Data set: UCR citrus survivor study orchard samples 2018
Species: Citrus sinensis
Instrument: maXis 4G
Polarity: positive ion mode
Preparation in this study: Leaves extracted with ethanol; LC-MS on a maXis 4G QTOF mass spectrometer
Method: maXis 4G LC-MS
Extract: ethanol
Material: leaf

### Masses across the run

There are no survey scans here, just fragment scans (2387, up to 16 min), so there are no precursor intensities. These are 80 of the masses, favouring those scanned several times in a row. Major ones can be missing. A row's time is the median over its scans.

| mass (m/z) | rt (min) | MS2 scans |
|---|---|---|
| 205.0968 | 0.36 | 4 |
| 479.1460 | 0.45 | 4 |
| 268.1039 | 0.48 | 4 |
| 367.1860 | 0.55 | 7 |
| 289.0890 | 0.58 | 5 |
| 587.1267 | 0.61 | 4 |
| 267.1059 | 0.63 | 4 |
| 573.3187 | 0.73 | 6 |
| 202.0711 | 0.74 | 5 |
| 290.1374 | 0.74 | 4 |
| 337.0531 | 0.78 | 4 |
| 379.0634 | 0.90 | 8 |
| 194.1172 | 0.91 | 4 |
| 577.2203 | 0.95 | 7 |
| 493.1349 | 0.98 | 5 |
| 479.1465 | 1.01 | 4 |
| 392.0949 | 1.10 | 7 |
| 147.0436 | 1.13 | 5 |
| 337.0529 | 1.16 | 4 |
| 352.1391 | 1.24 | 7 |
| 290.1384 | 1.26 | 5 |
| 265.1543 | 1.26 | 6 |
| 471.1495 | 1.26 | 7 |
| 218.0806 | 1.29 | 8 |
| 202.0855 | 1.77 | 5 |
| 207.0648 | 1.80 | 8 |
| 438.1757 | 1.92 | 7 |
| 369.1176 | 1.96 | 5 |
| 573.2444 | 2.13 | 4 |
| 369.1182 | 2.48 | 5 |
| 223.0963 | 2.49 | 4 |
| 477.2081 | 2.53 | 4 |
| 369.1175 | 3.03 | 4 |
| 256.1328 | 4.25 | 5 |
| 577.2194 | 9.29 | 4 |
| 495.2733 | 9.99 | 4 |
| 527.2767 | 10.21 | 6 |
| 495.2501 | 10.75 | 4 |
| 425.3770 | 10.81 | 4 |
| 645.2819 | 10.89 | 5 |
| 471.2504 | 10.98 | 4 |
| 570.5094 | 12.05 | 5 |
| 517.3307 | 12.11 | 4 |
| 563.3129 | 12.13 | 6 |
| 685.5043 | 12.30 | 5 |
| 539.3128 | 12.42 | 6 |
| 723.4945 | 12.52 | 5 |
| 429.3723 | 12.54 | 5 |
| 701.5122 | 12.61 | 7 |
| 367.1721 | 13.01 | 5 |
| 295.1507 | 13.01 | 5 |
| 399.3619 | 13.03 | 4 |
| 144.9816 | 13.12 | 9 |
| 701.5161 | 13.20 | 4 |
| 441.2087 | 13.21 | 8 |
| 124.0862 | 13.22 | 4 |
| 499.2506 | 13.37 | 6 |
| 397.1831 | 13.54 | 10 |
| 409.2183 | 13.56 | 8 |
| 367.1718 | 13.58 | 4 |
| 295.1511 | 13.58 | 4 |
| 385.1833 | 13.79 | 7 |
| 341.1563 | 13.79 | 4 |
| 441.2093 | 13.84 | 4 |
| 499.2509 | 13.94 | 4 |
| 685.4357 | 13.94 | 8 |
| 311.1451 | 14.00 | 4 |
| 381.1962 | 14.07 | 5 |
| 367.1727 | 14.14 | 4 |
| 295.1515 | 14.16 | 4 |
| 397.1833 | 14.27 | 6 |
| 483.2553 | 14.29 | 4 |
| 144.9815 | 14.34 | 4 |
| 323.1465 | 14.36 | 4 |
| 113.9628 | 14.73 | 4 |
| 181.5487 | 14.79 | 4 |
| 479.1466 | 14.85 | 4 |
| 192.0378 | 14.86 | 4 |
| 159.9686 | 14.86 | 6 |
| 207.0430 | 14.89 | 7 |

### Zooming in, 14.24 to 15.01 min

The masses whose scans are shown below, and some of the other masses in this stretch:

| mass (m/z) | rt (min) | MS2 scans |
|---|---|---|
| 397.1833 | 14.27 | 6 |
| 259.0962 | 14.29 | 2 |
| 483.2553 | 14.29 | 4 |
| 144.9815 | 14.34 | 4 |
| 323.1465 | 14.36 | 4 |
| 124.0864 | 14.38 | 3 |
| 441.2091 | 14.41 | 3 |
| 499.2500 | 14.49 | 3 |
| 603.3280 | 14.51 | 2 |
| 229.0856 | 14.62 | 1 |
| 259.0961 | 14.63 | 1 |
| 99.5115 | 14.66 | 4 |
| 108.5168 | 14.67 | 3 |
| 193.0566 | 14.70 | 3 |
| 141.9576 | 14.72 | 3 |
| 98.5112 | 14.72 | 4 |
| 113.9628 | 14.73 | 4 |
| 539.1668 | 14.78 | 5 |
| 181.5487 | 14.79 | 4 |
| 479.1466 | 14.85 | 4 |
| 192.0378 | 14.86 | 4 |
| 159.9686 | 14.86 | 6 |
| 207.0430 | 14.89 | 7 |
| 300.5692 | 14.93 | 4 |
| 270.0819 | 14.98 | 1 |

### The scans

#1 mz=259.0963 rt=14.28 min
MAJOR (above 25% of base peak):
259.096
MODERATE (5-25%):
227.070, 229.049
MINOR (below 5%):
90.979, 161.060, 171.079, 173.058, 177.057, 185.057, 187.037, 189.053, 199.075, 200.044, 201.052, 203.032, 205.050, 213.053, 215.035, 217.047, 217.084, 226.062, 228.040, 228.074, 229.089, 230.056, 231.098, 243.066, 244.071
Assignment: C15H15O4+; most likely C15H14O4 as [M+H]+. No structure assigned.
Assigned peaks: 171.079 = C12H11O+ loss of C3H4O3; 173.058 = C11H9O2+ loss of C4H6O2; 187.037 = C11H7O3+ loss of C4H8O; 189.053 = C11H9O3+ loss of C4H6O; 199.075 = C13H11O2+ loss of C2H4O2; 213.053 = C13H9O3+ loss of C2H6O; 217.084 = C13H13O3+ loss of C2H2O; 229.049 = C13H9O4+ loss of C2H6; 230.056 = C13H10O4+•; 244.071 = C14H12O4+•; 259.096 = C15H15O4+ precursor
Candidates for C15H14O4 [M+H]+, with the chance of each: Xanthoxyletin, COc1c2c(cc3oc(=O)ccc13)OC(C)(C)C=C2 (0.24); 5-Methoxyseselin, COc1cc2c(c3oc(=O)ccc13)C=CC(C)(C)O2 (0.07); not listed (0.69)

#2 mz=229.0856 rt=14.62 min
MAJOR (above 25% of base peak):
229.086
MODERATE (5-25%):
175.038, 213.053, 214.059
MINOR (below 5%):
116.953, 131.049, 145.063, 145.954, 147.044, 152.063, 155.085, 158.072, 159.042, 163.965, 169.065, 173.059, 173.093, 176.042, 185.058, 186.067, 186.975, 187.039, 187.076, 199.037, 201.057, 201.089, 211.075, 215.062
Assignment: C14H13O3+; most likely C14H12O3 as [M+H]+. No structure assigned.
Assigned peaks: 131.049 = C9H7O+ loss of C5H6O2; 145.063 = C10H9O+ loss of C4H4O2; 147.044 = C9H7O2+ loss of C5H6O; 155.085 = C12H11+ loss of C2H2O3; 158.072 = C11H10O+•; 159.042 = C10H7O2+ loss of C4H6O; 173.059 = C11H9O2+ loss of C3H4O; 175.038 = C10H7O3+ loss of C4H6; 185.058 = C12H9O2+ loss of C2H4O; 199.037 = C12H7O3+ loss of C2H6; 211.075 = C14H11O2+ loss of H2O; 213.053 = C13H9O3+ loss of CH4; 229.086 = C14H13O3+ precursor
Candidates for C14H12O3 [M+H]+, with the chance of each: Seselin, CC1(C)C=Cc2c(ccc3ccc(=O)oc23)O1 (0.19); Xanthyletin, CC1(C)C=Cc2cc3ccc(=O)oc3cc2O1 (0.11); not listed (0.70)

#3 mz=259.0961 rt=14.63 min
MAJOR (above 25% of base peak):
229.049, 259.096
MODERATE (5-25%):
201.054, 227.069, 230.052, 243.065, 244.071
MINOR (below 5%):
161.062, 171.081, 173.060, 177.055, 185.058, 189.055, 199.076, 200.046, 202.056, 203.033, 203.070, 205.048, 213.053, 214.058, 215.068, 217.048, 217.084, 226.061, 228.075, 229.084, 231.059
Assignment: C15H15O4+; most likely C15H14O4 as [M+H]+. No structure assigned. Class: Coumarins and derivatives.
Assigned peaks: 177.055 = C10H9O3+ loss of C5H6O; 189.055 = C11H9O3+ loss of C4H6O; 201.054 = C12H9O3+ loss of C3H6O; 203.033 = C11H7O4+ loss of C4H8; 205.048 = C11H9O4+ loss of C4H6; 213.053 = C13H9O3+ loss of C2H6O; 217.048 = C12H9O4+ loss of C3H6; 217.084 = C13H13O3+ loss of C2H2O; 227.069 = C14H11O3+ loss of CH4O; 229.049 = C13H9O4+ loss of C2H6; 244.071 = C14H12O4+•; 259.096 = C15H15O4+ precursor
Candidates for C15H14O4 [M+H]+, with the chance of each: Xanthoxyletin, COc1c2c(cc3oc(=O)ccc13)OC(C)(C)C=C2 (0.24); 5-Methoxyseselin, COc1cc2c(c3oc(=O)ccc13)C=CC(C)(C)O2 (0.07); not listed (0.69)

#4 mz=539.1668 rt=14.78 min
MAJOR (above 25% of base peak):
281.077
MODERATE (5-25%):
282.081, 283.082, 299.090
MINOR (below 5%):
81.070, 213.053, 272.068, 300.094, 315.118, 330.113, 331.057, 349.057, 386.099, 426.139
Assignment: The ion is C30H28NaO8+.
Assigned peaks: 281.077 = C15H14NaO4+; 299.090 = C17H15O5+

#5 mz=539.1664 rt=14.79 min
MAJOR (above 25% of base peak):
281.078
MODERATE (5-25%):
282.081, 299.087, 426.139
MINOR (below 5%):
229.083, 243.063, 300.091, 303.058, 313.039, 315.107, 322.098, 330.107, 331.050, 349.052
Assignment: The ion is C30H28NaO8+.
Assigned peaks: 281.078 = C15H14NaO4+; 299.087 = C15H16NaO5+

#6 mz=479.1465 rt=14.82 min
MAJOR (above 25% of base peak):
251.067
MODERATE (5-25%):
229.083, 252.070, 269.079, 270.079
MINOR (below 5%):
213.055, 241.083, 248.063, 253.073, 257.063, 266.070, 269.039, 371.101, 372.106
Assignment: The ion is C28H24NaO6+. Class: Coumarins and derivatives.
Assigned peaks: 251.067 = C14H12NaO3+; 269.079 = C16H13O4+; 371.101 = C25H16NaO2+

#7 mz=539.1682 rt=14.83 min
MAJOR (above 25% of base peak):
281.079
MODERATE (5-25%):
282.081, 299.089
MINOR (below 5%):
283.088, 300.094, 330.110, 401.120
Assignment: The ion is C30H28NaO8+.
Assigned peaks: 281.079 = C17H13O4+

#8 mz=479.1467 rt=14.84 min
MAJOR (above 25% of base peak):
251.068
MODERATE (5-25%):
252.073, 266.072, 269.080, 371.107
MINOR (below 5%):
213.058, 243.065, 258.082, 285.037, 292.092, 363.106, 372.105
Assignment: The ion is C28H24NaO6+.
Assigned peaks: 251.068 = C16H11O3+; 269.080 = C16H13O4+

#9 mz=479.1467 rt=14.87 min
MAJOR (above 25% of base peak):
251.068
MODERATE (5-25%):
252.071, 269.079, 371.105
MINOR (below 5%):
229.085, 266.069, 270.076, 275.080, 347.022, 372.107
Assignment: The ion is C28H24NaO6+. Class: Coumarins and derivatives.
Assigned peaks: 251.068 = C16H11O3+; 269.079 = C16H13O4+; 371.105 = C27H15O2+

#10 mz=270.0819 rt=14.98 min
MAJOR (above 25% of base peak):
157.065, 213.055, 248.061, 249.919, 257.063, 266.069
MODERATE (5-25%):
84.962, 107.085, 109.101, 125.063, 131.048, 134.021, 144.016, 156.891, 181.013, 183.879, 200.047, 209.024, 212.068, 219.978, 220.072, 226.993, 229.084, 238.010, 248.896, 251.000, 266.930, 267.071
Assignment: Fragments with one fitting formula: 131.048 C9H7O+.

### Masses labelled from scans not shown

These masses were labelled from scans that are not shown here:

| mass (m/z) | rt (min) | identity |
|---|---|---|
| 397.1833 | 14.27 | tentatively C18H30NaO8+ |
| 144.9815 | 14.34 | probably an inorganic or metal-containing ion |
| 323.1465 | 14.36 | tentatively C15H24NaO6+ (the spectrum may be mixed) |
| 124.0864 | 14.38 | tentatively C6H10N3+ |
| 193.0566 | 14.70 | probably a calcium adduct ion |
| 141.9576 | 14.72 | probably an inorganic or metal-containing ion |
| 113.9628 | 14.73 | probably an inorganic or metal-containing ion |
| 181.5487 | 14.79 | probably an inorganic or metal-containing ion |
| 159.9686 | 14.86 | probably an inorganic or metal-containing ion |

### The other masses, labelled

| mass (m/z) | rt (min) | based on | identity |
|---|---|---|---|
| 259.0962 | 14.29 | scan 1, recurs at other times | probably C15H14O4 [M+H]+ (perhaps background, or a peak's tail) |
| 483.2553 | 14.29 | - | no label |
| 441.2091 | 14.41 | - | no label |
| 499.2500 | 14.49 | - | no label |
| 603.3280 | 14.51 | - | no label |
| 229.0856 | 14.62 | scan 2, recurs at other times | probably C14H12O3 [M+H]+ (perhaps background, or a peak's tail) |
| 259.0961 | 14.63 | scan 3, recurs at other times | probably C15H14O4 [M+H]+ (perhaps background, or a peak's tail) |
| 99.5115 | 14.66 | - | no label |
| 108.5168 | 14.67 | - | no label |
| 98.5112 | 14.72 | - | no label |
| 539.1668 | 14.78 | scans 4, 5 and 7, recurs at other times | C30H28NaO8+ (perhaps background, or a peak's tail) |
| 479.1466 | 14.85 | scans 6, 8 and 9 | C28H24NaO6+ |
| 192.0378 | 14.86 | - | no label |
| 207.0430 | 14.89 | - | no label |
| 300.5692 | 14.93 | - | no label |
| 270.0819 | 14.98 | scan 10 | no label |